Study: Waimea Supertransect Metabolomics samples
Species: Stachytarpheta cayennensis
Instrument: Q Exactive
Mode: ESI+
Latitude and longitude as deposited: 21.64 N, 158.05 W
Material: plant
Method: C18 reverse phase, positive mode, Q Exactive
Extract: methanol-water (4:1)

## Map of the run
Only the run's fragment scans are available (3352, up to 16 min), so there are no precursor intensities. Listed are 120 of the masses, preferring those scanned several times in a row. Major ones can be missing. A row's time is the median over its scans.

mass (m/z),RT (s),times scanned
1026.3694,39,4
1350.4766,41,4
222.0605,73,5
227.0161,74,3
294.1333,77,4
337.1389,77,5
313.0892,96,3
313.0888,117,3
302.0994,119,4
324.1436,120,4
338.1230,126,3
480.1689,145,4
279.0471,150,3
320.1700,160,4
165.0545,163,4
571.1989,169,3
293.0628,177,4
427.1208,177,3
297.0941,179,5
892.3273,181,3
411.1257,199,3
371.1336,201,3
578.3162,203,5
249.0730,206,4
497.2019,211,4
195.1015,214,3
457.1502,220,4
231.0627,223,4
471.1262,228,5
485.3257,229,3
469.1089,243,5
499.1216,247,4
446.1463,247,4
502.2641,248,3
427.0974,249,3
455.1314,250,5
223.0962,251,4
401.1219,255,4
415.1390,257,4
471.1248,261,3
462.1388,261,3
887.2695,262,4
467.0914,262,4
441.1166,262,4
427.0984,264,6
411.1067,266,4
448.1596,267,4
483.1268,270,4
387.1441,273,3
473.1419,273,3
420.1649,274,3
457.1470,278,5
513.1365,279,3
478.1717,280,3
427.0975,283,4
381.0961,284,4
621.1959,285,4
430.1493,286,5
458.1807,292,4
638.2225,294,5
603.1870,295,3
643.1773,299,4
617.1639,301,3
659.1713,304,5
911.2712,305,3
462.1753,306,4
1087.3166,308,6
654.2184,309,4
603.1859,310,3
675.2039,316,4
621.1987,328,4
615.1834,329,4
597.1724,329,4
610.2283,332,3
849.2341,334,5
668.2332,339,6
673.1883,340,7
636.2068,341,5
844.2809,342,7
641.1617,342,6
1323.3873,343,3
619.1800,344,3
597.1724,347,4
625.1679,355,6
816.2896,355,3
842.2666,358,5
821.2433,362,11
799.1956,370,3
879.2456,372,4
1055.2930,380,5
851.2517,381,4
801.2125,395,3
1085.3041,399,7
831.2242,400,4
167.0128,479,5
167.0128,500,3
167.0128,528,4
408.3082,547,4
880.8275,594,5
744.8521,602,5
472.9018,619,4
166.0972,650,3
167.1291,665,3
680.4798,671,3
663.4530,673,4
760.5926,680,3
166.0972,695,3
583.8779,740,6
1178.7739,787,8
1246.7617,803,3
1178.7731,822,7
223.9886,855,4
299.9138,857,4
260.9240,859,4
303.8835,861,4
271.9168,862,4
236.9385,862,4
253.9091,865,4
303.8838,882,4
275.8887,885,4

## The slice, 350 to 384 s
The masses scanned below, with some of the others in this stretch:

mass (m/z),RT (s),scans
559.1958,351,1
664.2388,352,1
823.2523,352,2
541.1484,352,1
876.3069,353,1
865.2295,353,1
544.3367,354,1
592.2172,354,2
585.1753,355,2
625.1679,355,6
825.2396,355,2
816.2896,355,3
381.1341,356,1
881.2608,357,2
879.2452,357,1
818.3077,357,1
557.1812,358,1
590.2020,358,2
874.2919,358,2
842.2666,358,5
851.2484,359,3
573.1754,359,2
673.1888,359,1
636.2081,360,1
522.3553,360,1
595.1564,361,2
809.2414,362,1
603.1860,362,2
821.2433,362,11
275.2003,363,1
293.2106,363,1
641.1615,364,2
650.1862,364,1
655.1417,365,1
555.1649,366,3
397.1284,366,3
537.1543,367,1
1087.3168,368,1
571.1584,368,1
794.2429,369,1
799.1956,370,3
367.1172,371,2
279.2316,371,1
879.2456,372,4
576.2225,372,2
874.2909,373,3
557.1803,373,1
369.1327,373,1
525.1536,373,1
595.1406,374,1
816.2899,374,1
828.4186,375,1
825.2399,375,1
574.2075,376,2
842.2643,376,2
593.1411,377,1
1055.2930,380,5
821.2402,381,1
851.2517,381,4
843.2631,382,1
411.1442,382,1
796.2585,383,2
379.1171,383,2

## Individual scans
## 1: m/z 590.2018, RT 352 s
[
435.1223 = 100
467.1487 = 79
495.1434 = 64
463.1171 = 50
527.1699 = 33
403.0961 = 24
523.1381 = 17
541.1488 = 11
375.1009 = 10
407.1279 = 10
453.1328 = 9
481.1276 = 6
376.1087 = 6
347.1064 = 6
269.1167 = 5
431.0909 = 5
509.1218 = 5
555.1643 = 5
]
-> C32H32NO10+; most likely C32H28O10 as [M+NH4]+. No structure assigned.
Peak formulas, by exact mass: m/z 555.1643 C32H27O9+ (loss of H2O + NH3); m/z 541.1488 C31H25O9+; m/z 527.1699 C31H27O8+ (loss of CH5NO2); m/z 523.1381 C31H23O8+; m/z 495.1434 C30H23O7+; m/z 481.1276 C29H21O7+; m/z 467.1487 C29H23O6+; m/z 463.1171 C29H19O6+; m/z 453.1328 C28H21O6+; m/z 407.1279 C27H19O4+; m/z 347.1064 C25H15O2+

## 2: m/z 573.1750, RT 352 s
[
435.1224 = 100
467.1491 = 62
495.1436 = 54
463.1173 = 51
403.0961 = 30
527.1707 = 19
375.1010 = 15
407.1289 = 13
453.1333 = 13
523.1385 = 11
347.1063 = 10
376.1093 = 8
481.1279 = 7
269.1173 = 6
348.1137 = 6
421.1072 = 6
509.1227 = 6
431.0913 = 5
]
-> C32H29O10+; most likely C32H28O10 as [M+H]+. No structure assigned.
Peak formulas, by exact mass: m/z 527.1707 C31H27O8+ (loss of CH2O2); m/z 523.1385 C31H23O8+; m/z 509.1227 C30H21O8+; m/z 495.1436 C30H23O7+ (loss of C2H6O3); m/z 481.1279 C29H21O7+ (loss of C3H8O3); m/z 467.1491 C29H23O6+; m/z 463.1173 C29H19O6+; m/z 453.1333 C28H21O6+; m/z 435.1224 C28H19O5+; m/z 421.1072 C27H17O5+; m/z 407.1289 C27H19O4+; m/z 375.1010 C26H15O3+; m/z 347.1063 C25H15O2+; m/z 269.1173 C17H17O3+

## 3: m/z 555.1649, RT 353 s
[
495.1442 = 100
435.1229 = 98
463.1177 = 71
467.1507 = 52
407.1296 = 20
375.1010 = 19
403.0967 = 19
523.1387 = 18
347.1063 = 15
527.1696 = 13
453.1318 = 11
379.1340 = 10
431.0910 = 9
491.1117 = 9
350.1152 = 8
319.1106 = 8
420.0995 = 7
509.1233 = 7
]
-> Best ion formula, uncertain: C32H27O9+.
Peak formulas, by exact mass: m/z 527.1696 C31H27O8+ (loss of CO); m/z 523.1387 C31H23O8+ (loss of CH4O); m/z 509.1233 C30H21O8+ (loss of C2H6O); m/z 495.1442 C30H23O7+ (loss of C2H4O2); m/z 491.1117 C30H19O7+; m/z 467.1507 C29H23O6+ (loss of C3H4O3); m/z 463.1177 C29H19O6+ (loss of C3H8O3); m/z 435.1229 C28H19O5+; m/z 407.1296 C27H19O4+; m/z 403.0967 C27H15O4+; m/z 379.1340 C26H19O3+; m/z 375.1010 C26H15O3+; m/z 347.1063 C25H15O2+

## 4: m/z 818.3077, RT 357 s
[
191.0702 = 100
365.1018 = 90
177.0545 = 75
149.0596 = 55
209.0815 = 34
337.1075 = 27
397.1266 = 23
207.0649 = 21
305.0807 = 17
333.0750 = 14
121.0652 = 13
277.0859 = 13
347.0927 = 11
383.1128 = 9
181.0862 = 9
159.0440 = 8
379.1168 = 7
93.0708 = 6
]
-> C36H52NO20+; most likely C36H48O20 as [M+NH4]+. No structure assigned.
Peak formulas, by exact mass: m/z 383.1128 C21H19O7+; m/z 365.1018 C21H17O6+; m/z 347.0927 C21H15O5+; m/z 337.1075 C20H17O5+; m/z 305.0807 C19H13O4+; m/z 277.0859 C18H13O3+; m/z 209.0815 C11H13O4+; m/z 207.0649 C11H11O4+; m/z 191.0702 C11H11O3+; m/z 181.0862 C10H13O3+; m/z 177.0545 C10H9O3+; m/z 159.0440 C10H7O2+; m/z 149.0596 C9H9O2+; m/z 121.0652 C8H9O+; m/z 93.0708 C7H9+

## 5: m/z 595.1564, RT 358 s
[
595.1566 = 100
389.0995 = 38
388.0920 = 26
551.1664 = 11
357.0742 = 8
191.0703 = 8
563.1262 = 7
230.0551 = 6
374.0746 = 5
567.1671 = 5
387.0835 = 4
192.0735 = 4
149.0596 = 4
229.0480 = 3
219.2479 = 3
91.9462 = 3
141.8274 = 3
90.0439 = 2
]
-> Comes out with scan 1, and together they fit one molecule, C32H28O10, as [M+NH4]+ there and [M+Na]+ here. The ion is then C32H28NaO10+.
Peak formulas, by exact mass: m/z 595.1566 C32H28NaO10+ (precursor); m/z 389.0995 C21H18NaO6+; m/z 388.0920 C21H17NaO6+•; m/z 387.0835 C21H16NaO6+; m/z 357.0742 C20H14NaO5+; m/z 230.0551 C11H11NaO4+•; m/z 229.0480 C11H10NaO4+; m/z 191.0703 C11H11O3+; m/z 149.0596 C9H9O2+

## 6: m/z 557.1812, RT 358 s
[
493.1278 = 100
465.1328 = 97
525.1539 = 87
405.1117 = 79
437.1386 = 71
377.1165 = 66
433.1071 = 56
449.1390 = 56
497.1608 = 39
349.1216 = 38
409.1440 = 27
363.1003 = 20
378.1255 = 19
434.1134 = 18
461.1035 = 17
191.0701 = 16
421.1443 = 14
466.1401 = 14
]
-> C32H29O9+; most likely C32H28O9 as [M+H]+. No structure assigned.
Peak formulas, by exact mass: m/z 525.1539 C31H25O8+ (loss of CH4O); m/z 497.1608 C30H25O7+ (loss of C2H4O2); m/z 493.1278 C30H21O7+; m/z 465.1328 C29H21O6+ (loss of C3H8O3); m/z 461.1035 C29H17O6+; m/z 449.1390 C29H21O5+; m/z 437.1386 C28H21O5+; m/z 421.1443 C28H21O4+; m/z 409.1440 C27H21O4+; m/z 405.1117 C27H17O4+; m/z 378.1255 C26H18O3+•; m/z 191.0701 C11H11O3+

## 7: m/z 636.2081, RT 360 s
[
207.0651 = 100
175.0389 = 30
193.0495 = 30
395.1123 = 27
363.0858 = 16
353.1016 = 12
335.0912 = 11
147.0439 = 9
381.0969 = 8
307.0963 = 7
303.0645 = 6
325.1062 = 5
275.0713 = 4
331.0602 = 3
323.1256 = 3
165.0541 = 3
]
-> C33H34NO12+; most likely C33H30O12 as [M+NH4]+. No structure assigned.
Peak formulas, by exact mass: m/z 395.1123 C22H19O7+; m/z 381.0969 C21H17O7+; m/z 363.0858 C21H15O6+; m/z 353.1016 C20H17O6+; m/z 335.0912 C20H15O5+; m/z 307.0963 C19H15O4+; m/z 207.0651 C11H11O4+; m/z 193.0495 C10H9O4+; m/z 175.0389 C10H7O3+; m/z 147.0439 C9H7O2+

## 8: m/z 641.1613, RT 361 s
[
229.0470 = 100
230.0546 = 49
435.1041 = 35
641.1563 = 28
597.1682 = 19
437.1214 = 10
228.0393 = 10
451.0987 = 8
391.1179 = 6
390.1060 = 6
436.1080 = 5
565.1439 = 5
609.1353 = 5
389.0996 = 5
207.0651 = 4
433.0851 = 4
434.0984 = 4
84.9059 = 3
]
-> Elutes with scan 7, and the two masses fit one molecule, C33H30O12, as [M+NH4]+ there and [M+Na]+ here. So this ion is probably C33H30NaO12+.
Peak formulas, by exact mass: m/z 437.1214 C22H22NaO8+; m/z 391.1179 C23H19O6+; m/z 389.0996 C21H18NaO6+; m/z 230.0546 C11H11NaO4+•; m/z 229.0470 C11H10NaO4+; m/z 207.0651 C11H11O4+

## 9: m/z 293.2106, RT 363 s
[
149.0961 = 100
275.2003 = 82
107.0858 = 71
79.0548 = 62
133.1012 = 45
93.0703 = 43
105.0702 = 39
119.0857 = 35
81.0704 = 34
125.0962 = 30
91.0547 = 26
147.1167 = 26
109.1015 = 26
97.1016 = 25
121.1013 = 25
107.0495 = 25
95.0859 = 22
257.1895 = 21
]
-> A weak lead: FA 18:4;O, C18H28O3, [M+H]+.
Peak formulas, by exact mass: m/z 275.2003 C18H27O2+ (loss of H2O); m/z 149.0961 C10H13O+; m/z 147.1167 C11H15+; m/z 133.1012 C10H13+; m/z 125.0962 C8H13O+; m/z 121.1013 C9H13+; m/z 119.0857 C9H11+; m/z 109.1015 C8H13+; m/z 107.0858 C8H11+; m/z 107.0495 C7H7O+; m/z 105.0702 C8H9+; m/z 97.1016 C7H13+; m/z 95.0859 C7H11+; m/z 93.0703 C7H9+; m/z 91.0547 C7H7+; m/z 81.0704 C6H9+; m/z 79.0548 C6H7+

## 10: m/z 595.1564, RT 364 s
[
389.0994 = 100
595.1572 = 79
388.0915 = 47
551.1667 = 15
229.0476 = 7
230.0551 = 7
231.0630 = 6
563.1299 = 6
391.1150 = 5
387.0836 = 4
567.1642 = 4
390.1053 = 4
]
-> Comes out with scan 1, and together they fit one molecule, C32H28O10, as [M+NH4]+ there and [M+Na]+ here. The ion is then C32H28NaO10+.
Peak formulas, by exact mass: m/z 595.1572 C32H28NaO10+ (precursor); m/z 567.1642 C31H28NaO9+ (loss of CO); m/z 551.1667 C31H28NaO8+ (loss of CO2); m/z 391.1150 C21H20NaO6+; m/z 389.0994 C21H18NaO6+; m/z 388.0915 C21H17NaO6+•; m/z 387.0836 C21H16NaO6+; m/z 231.0630 C11H12NaO4+; m/z 229.0476 C11H10NaO4+

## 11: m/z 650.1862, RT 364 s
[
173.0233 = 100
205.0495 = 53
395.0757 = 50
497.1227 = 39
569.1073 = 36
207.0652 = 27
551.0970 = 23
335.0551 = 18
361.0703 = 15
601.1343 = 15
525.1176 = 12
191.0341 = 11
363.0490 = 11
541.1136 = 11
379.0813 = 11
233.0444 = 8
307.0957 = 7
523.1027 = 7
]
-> C33H32NO13+; most likely C33H28O13 as [M+NH4]+. No structure assigned.
Peak formulas, by exact mass: m/z 601.1343 C32H25O12+; m/z 569.1073 C31H21O11+; m/z 551.0970 C31H19O10+; m/z 541.1136 C30H21O10+; m/z 525.1176 C30H21O9+; m/z 523.1027 C30H19O9+; m/z 497.1227 C29H21O8+; m/z 395.0757 C21H15O8+; m/z 379.0813 C21H15O7+; m/z 361.0703 C21H13O6+; m/z 335.0551 C19H11O6+; m/z 233.0444 C12H9O5+; m/z 207.0652 C11H11O4+; m/z 205.0495 C11H9O4+; m/z 191.0341 C10H7O4+

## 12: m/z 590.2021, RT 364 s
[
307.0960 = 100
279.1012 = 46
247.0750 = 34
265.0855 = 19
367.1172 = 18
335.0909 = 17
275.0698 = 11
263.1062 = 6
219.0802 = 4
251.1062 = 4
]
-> Best ion formula, uncertain: C32H32NO10+.
Peak formulas, by exact mass: m/z 367.1172 C21H19O6+; m/z 335.0909 C20H15O5+; m/z 307.0960 C19H15O4+; m/z 279.1012 C18H15O3+; m/z 275.0698 C18H11O3+; m/z 265.0855 C17H13O3+; m/z 263.1062 C18H15O2+; m/z 247.0750 C17H11O2+; m/z 219.0802 C16H11O+

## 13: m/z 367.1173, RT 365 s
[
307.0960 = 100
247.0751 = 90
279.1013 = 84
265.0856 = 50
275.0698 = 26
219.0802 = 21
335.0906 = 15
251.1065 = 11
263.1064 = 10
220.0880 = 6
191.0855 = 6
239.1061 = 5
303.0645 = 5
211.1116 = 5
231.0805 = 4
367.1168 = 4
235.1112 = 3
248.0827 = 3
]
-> C21H19O6+; most likely C21H18O6 as [M+H]+. No structure assigned.
Peak formulas, by exact mass: m/z 367.1168 C21H19O6+ (precursor); m/z 307.0960 C19H15O4+ (loss of C2H4O2); m/z 279.1013 C18H15O3+ (loss of C3H4O3); m/z 265.0856 C17H13O3+; m/z 263.1064 C18H15O2+; m/z 251.1065 C17H15O2+; m/z 247.0751 C17H11O2+; m/z 231.0805 C17H11O+; m/z 219.0802 C16H11O+; m/z 211.1116 C15H15O+; m/z 191.0855 C15H11+

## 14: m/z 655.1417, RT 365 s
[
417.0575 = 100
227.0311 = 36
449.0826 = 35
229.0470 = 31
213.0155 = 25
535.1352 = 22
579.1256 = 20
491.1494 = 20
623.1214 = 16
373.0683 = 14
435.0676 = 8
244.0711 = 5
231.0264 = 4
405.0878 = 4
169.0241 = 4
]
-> Appears at about the same time as scan 11, and together they fit one molecule, C33H28O13, as [M+NH4]+ there and [M+Na]+ here. So this ion is probably C33H28NaO13+.
Peak formulas, by exact mass: m/z 579.1256 C31H24NaO10+ (loss of C2H4O3); m/z 417.0575 C21H14NaO8+; m/z 373.0683 C20H14NaO6+; m/z 231.0264 C10H8NaO5+; m/z 229.0470 C11H10NaO4+; m/z 227.0311 C11H8NaO4+; m/z 213.0155 C10H6NaO4+

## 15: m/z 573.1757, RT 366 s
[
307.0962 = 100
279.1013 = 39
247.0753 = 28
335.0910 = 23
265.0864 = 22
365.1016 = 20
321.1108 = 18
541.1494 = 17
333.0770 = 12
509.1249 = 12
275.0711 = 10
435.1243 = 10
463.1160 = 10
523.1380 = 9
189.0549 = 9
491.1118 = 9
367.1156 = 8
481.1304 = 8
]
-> Best ion formula, uncertain: C32H29O10+.
Peak formulas, by exact mass: m/z 541.1494 C31H25O9+ (loss of CH4O); m/z 523.1380 C31H23O8+; m/z 509.1249 C30H21O8+; m/z 491.1118 C30H19O7+; m/z 481.1304 C29H21O7+ (loss of C3H8O3); m/z 435.1243 C28H19O5+; m/z 365.1016 C21H17O6+; m/z 335.0910 C20H15O5+; m/z 333.0770 C20H13O5+; m/z 307.0962 C19H15O4+; m/z 279.1013 C18H15O3+; m/z 275.0711 C18H11O3+; m/z 265.0864 C17H13O3+; m/z 247.0753 C17H11O2+; m/z 189.0549 C11H9O3+

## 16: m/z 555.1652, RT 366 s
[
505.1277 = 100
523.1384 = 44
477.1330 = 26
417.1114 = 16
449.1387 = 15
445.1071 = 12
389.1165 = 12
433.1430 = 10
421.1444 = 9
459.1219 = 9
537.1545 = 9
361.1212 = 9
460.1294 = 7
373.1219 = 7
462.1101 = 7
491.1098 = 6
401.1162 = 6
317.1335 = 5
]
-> C32H27O9+; most likely C32H26O9 as [M+H]+. No structure assigned.
Peak formulas, by exact mass: m/z 537.1545 C32H25O8+ (loss of H2O); m/z 523.1384 C31H23O8+ (loss of CH4O); m/z 505.1277 C31H21O7+; m/z 477.1330 C30H21O6+ (loss of C2H6O3); m/z 459.1219 C30H19O5+; m/z 449.1387 C29H21O5+; m/z 445.1071 C29H17O5+; m/z 433.1430 C29H21O4+; m/z 421.1444 C28H21O4+; m/z 373.1219 C27H17O2+; m/z 317.1335 C25H17+

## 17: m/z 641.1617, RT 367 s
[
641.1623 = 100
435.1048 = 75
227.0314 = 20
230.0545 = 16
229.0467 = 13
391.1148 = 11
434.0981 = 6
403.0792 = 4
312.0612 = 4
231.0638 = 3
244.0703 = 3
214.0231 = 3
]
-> Appears at about the same time as scan 7, and together they fit one molecule, C33H30O12, as [M+NH4]+ there and [M+Na]+ here. So this ion is probably C33H30NaO12+.
Peak formulas, by exact mass: m/z 641.1623 C33H30NaO12+ (precursor); m/z 435.1048 C22H20NaO8+; m/z 403.0792 C21H16NaO7+; m/z 391.1148 C21H20NaO6+; m/z 231.0638 C11H12NaO4+; m/z 230.0545 C11H11NaO4+•; m/z 229.0467 C11H10NaO4+; m/z 227.0314 C11H8NaO4+

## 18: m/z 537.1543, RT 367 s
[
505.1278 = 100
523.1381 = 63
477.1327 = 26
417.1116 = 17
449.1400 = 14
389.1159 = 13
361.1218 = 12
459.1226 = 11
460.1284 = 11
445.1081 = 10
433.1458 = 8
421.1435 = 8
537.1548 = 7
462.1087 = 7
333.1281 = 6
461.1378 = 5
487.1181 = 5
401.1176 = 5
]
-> Comes out with scan 16, and together they fit one molecule, C32H26O9, as [M+H]+ there and [M+H-H2O]+ here. The ion is then C32H25O8+.
Peak formulas, by exact mass: m/z 537.1548 C32H25O8+ (precursor); m/z 523.1381 C31H23O8+ (loss of CH2); m/z 505.1278 C31H21O7+ (loss of CH4O); m/z 487.1181 C31H19O6+; m/z 477.1327 C30H21O6+ (loss of C2H4O2); m/z 461.1378 C30H21O5+ (loss of C2H4O3); m/z 459.1226 C30H19O5+ (loss of C2H6O3); m/z 449.1400 C29H21O5+ (loss of C3H4O3); m/z 445.1081 C29H17O5+ (loss of C3H8O3); m/z 433.1458 C29H21O4+; m/z 421.1435 C28H21O4+; m/z 417.1116 C28H17O4+; m/z 401.1176 C28H17O3+; m/z 361.1218 C26H17O2+; m/z 333.1281 C25H17O+

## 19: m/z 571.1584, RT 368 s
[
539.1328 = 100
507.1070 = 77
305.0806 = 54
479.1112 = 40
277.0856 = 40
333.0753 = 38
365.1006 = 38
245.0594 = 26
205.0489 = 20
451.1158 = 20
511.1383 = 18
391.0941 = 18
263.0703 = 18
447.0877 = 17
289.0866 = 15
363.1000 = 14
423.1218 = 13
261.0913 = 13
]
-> Best ion formula, uncertain: C32H27O10+. A better scan would help confirm this.
Peak formulas, by exact mass: m/z 539.1328 C31H23O9+ (loss of CH4O); m/z 511.1383 C30H23O8+ (loss of C2H4O2); m/z 507.1070 C30H19O8+; m/z 333.0753 C20H13O5+; m/z 305.0806 C19H13O4+; m/z 289.0866 C19H13O3+; m/z 277.0856 C18H13O3+; m/z 263.0703 C17H11O3+; m/z 261.0913 C18H13O2+; m/z 245.0594 C17H9O2+

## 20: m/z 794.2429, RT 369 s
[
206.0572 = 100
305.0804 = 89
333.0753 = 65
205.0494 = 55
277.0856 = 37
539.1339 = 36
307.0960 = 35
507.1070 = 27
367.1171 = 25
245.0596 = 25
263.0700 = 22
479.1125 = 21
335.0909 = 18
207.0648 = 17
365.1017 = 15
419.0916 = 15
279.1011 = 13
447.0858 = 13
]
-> Best ion formula, uncertain: C43H40NO14+.
Peak formulas, by exact mass: m/z 539.1339 C31H23O9+; m/z 507.1070 C30H19O8+; m/z 479.1125 C29H19O7+; m/z 447.0858 C28H15O6+; m/z 419.0916 C27H15O5+; m/z 367.1171 C21H19O6+; m/z 365.1017 C21H17O6+; m/z 335.0909 C20H15O5+; m/z 333.0753 C20H13O5+; m/z 307.0960 C19H15O4+; m/z 305.0804 C19H13O4+; m/z 279.1011 C18H15O3+; m/z 277.0856 C18H13O3+; m/z 263.0700 C17H11O3+; m/z 245.0596 C17H9O2+; m/z 207.0648 C11H11O4+; m/z 206.0572 C11H10O4+•; m/z 205.0494 C11H9O4+

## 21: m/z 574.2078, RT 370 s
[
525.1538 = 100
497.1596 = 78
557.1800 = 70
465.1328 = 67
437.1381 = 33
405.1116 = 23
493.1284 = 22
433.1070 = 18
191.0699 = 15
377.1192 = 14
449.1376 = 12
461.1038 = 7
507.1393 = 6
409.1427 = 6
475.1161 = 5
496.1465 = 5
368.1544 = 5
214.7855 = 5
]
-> C32H32NO9+; most likely C32H28O9 as [M+NH4]+. No structure assigned.
Peak formulas, by exact mass: m/z 557.1800 C32H29O9+ (loss of NH3); m/z 525.1538 C31H25O8+; m/z 497.1596 C30H25O7+ (loss of C2H7NO2); m/z 493.1284 C30H21O7+; m/z 465.1328 C29H21O6+; m/z 461.1038 C29H17O6+; m/z 449.1376 C29H21O5+; m/z 437.1381 C28H21O5+; m/z 377.1192 C26H17O3+; m/z 191.0699 C11H11O3+

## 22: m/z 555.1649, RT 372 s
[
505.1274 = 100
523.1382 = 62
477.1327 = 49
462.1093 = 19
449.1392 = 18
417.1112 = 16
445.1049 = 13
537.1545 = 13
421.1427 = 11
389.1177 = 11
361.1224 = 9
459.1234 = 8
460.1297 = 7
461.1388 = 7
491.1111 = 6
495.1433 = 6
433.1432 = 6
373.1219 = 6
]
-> C32H27O9+; most likely C32H26O9 as [M+H]+. No structure assigned.
Peak formulas, by exact mass: m/z 537.1545 C32H25O8+ (loss of H2O); m/z 523.1382 C31H23O8+ (loss of CH4O); m/z 505.1274 C31H21O7+; m/z 495.1433 C30H23O7+ (loss of C2H4O2); m/z 477.1327 C30H21O6+ (loss of C2H6O3); m/z 462.1093 C29H18O6+•; m/z 461.1388 C30H21O5+ (loss of C2H6O4); m/z 459.1234 C30H19O5+; m/z 449.1392 C29H21O5+; m/z 433.1432 C29H21O4+; m/z 421.1427 C28H21O4+; m/z 389.1177 C27H17O3+; m/z 373.1219 C27H17O2+; m/z 361.1224 C26H17O2+

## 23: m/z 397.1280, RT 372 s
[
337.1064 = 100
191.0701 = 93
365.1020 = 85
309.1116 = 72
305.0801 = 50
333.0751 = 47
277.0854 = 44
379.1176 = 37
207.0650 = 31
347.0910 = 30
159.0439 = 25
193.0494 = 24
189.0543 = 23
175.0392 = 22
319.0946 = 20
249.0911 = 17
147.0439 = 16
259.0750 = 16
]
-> Composition C22H21O7+; not identified further.
Candidates for C22H20O7 [M+H]+, with the chance of each: Preussomerin YT2, COC1CCC23Oc4cccc5c4C(Oc4ccc(O)c1c42)(O3)C(OC)CC5=O 12%; COC(=O)C1=COC2OC3C(=Cc4ccc(C)c(OC)c4)C(=O)OC34C=CC1C24 3%; not listed 85%
Peak formulas, by exact mass: m/z 379.1176 C22H19O6+ (loss of H2O); m/z 365.1020 C21H17O6+ (loss of CH4O); m/z 347.0910 C21H15O5+; m/z 259.0750 C18H11O2+; m/z 249.0911 C17H13O2+; m/z 207.0650 C11H11O4+; m/z 193.0494 C10H9O4+; m/z 191.0701 C11H11O3+; m/z 189.0543 C11H9O3+; m/z 175.0392 C10H7O3+; m/z 159.0439 C10H7O2+; m/z 147.0439 C9H7O2+

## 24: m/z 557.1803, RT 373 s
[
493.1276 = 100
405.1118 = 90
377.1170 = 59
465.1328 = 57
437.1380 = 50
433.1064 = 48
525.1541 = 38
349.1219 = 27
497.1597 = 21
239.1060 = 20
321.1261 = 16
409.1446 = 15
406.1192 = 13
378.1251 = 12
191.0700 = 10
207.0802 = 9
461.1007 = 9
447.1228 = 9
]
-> Elutes with scan 21, and together they fit one molecule, C32H28O9, as [M+NH4]+ there and [M+H]+ here. That would make the ion C32H29O9+.
Peak formulas, by exact mass: m/z 525.1541 C31H25O8+ (loss of CH4O); m/z 497.1597 C30H25O7+ (loss of C2H4O2); m/z 493.1276 C30H21O7+; m/z 465.1328 C29H21O6+ (loss of C3H8O3); m/z 447.1228 C29H19O5+; m/z 437.1380 C28H21O5+; m/z 409.1446 C27H21O4+; m/z 405.1118 C27H17O4+; m/z 378.1251 C26H18O3+•; m/z 377.1170 C26H17O3+; m/z 349.1219 C25H17O2+; m/z 207.0802 C15H11O+; m/z 191.0700 C11H11O3+

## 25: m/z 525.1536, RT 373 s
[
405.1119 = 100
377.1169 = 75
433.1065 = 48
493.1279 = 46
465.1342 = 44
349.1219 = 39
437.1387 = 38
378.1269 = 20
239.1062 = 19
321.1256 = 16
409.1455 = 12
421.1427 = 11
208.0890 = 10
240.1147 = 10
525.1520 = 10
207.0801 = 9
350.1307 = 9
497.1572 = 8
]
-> Losses from the precursor: CH4O to 493.1279, C2H4O2 to 465.1342, C6H8O6 to 349.1219. Ranked ion formulas (unconfirmed): C23H29N2O10S+, score 0.23. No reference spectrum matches.

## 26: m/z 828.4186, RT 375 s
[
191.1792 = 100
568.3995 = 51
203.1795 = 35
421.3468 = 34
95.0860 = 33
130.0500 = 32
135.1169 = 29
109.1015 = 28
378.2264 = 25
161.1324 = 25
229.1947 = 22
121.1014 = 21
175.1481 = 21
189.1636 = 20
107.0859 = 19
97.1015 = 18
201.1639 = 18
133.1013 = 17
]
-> C41H66NO14S+; most likely C41H65NO14S as [M+H]+. No structure assigned.
Peak formulas, by exact mass: m/z 421.3468 C30H45O+; m/z 378.2264 C25H32NS+; m/z 229.1947 C17H25+; m/z 203.1795 C15H23+; m/z 201.1639 C15H21+; m/z 191.1792 C14H23+; m/z 189.1636 C14H21+; m/z 175.1481 C13H19+; m/z 161.1324 C12H17+; m/z 135.1169 C10H15+; m/z 133.1013 C10H13+; m/z 130.0500 C5H8NO3+; m/z 121.1014 C9H13+; m/z 109.1015 C8H13+; m/z 107.0859 C8H11+; m/z 97.1015 C7H13+; m/z 95.0860 C7H11+

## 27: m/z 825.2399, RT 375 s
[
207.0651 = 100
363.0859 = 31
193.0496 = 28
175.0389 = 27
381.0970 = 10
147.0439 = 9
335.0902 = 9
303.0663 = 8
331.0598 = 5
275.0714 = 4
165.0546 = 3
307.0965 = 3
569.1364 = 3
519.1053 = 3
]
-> Best ion formula, uncertain: C44H41O16+.
Peak formulas, by exact mass: m/z 381.0970 C21H17O7+; m/z 363.0859 C21H15O6+; m/z 331.0598 C20H11O5+; m/z 303.0663 C19H11O4+; m/z 207.0651 C11H11O4+; m/z 193.0496 C10H9O4+; m/z 175.0389 C10H7O3+; m/z 147.0439 C9H7O2+

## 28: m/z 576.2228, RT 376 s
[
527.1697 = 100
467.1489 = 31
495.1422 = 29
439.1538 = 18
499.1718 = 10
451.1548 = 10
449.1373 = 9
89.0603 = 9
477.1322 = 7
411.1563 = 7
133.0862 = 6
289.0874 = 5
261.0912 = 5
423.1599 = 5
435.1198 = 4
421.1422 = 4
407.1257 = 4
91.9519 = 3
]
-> By mass alone: 133.0862 C6H13O3+, 89.0603 C4H9O2+. Formula: undetermined. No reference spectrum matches.

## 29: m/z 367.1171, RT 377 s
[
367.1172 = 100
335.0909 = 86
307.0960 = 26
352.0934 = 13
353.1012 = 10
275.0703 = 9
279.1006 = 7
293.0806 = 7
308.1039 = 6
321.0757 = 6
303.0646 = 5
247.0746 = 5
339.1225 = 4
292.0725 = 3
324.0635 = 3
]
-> C21H19O6+; most likely C21H18O6 as [M+H]+. No structure assigned.
Peak formulas, by exact mass: m/z 367.1172 C21H19O6+ (precursor); m/z 339.1225 C20H19O5+ (loss of CO); m/z 335.0909 C20H15O5+ (loss of CH4O); m/z 321.0757 C19H13O5+ (loss of C2H6O); m/z 307.0960 C19H15O4+ (loss of C2H4O2); m/z 293.0806 C18H13O4+ (loss of C3H6O2); m/z 275.0703 C18H11O3+ (loss of C3H8O3)

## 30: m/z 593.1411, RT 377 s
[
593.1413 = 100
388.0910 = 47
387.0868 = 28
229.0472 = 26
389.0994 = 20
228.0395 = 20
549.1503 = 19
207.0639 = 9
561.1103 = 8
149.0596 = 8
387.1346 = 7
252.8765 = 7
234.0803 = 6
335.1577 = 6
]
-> Best ion formula, uncertain: C32H26NaO10+. Another ion of the same compound would help confirm this.
Peak formulas, by exact mass: m/z 593.1413 C32H26NaO10+ (precursor); m/z 389.0994 C21H18NaO6+; m/z 387.0868 C23H15O6+; m/z 229.0472 C11H10NaO4+; m/z 228.0395 C11H9NaO4+•; m/z 207.0639 C9H12NaO4+; m/z 149.0596 C9H9O2+

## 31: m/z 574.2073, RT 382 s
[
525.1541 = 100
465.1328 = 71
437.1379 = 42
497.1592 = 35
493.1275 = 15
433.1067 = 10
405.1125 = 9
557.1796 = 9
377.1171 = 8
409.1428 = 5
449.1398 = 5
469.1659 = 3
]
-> C32H32NO9+; most likely C32H28O9 as [M+NH4]+. No structure assigned.
Peak formulas, by exact mass: m/z 557.1796 C32H29O9+ (loss of NH3); m/z 525.1541 C31H25O8+; m/z 497.1592 C30H25O7+ (loss of C2H7NO2); m/z 493.1275 C30H21O7+; m/z 465.1328 C29H21O6+; m/z 449.1398 C29H21O5+; m/z 437.1379 C28H21O5+; m/z 409.1428 C27H21O4+; m/z 377.1171 C26H17O3+

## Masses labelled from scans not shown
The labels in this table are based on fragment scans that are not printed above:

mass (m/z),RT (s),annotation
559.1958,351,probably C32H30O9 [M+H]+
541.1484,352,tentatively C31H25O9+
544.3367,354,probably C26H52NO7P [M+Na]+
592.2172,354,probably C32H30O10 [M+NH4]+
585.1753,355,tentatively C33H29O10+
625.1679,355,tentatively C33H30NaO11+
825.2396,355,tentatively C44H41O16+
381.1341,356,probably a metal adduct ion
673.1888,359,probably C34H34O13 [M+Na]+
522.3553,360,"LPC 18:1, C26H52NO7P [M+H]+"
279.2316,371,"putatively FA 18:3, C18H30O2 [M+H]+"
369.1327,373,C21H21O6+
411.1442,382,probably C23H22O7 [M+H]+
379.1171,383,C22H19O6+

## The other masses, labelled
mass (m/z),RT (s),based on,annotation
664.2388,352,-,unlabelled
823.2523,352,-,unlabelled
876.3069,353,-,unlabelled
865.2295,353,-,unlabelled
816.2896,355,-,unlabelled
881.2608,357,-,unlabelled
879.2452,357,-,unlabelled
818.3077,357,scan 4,probably C36H48O20 [M+NH4]+
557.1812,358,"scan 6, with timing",probably [M+H-H2O]+ of the molecule that gives 592.2172 (C32H30O10)
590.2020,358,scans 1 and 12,probably C32H28O10 [M+NH4]+
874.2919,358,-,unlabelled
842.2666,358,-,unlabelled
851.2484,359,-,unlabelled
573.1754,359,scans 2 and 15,probably C32H28O10 [M+H]+
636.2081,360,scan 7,probably C33H30O12 [M+NH4]+
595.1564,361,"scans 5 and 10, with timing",probably [M+Na]+ of the molecule that gives 573.1754 (C32H28O10)
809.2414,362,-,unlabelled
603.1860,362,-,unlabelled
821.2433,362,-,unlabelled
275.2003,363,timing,probably [M+H-H2O]+ of the molecule that gives 293.2106 (tentatively FA 18:4;O)
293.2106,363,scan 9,"tentatively FA 18:4;O, C18H28O3 [M+H]+"
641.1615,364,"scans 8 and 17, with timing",probably [M+Na]+ of the molecule that gives 636.2081 (C33H30O12)
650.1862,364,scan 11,probably C33H28O13 [M+NH4]+
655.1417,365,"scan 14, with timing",probably [M+Na]+ of the molecule that gives 650.1862 (C33H28O13)
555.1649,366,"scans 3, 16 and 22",probably C32H26O9 [M+H]+
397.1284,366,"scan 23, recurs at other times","C22H21O7+ (perhaps background, or a peak's tail)"
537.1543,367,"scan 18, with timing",probably [M+H-H2O]+ of the molecule that gives 555.1649 (C32H26O9)
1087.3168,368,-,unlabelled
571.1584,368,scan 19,tentatively C32H27O10+
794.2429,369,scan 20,tentatively C43H40NO14+
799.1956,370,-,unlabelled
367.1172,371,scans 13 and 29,probably C21H18O6 [M+H]+
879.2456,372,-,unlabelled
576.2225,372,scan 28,unlabelled
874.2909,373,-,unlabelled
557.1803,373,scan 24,probably C32H28O9 [M+H]+
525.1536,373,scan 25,unlabelled
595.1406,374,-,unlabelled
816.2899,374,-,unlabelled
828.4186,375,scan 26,probably C41H65NO14S [M+H]+
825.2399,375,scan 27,tentatively C44H41O16+
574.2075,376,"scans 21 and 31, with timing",probably [M+NH4]+ of the molecule that gives 557.1803 (C32H28O9)
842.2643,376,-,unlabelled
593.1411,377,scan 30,tentatively C32H26NaO10+
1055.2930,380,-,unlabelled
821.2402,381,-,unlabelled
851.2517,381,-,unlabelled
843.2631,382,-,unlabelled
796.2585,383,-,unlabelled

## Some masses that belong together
- At 354 s, 2 masses probably come from one molecule, C32H30O10: 592.2172 [M+NH4]+ and 557.1812 [M+H-H2O]+.
- At 359 s, 2 masses probably come from one molecule, C32H28O10: 573.1754 [M+H]+ and 595.1564 [M+Na]+.
- At 360 s, 2 masses probably come from one molecule, C33H30O12: 636.2081 [M+NH4]+ and 641.1615 [M+Na]+.
- At 363 s, 2 masses probably come from one molecule, tentatively FA 18:4;O (C18H28O3): 293.2106 [M+H]+ and 275.2003 [M+H-H2O]+.
- At 364 s, 2 masses probably come from one molecule, C33H28O13: 650.1862 [M+NH4]+ and 655.1417 [M+Na]+.
- At 366 s, 2 masses probably come from one molecule, C32H26O9: 555.1649 [M+H]+ and 537.1543 [M+H-H2O]+.
- At 373 s, 2 masses probably come from one molecule, C32H28O9: 557.1803 [M+H]+ and 574.2075 [M+NH4]+.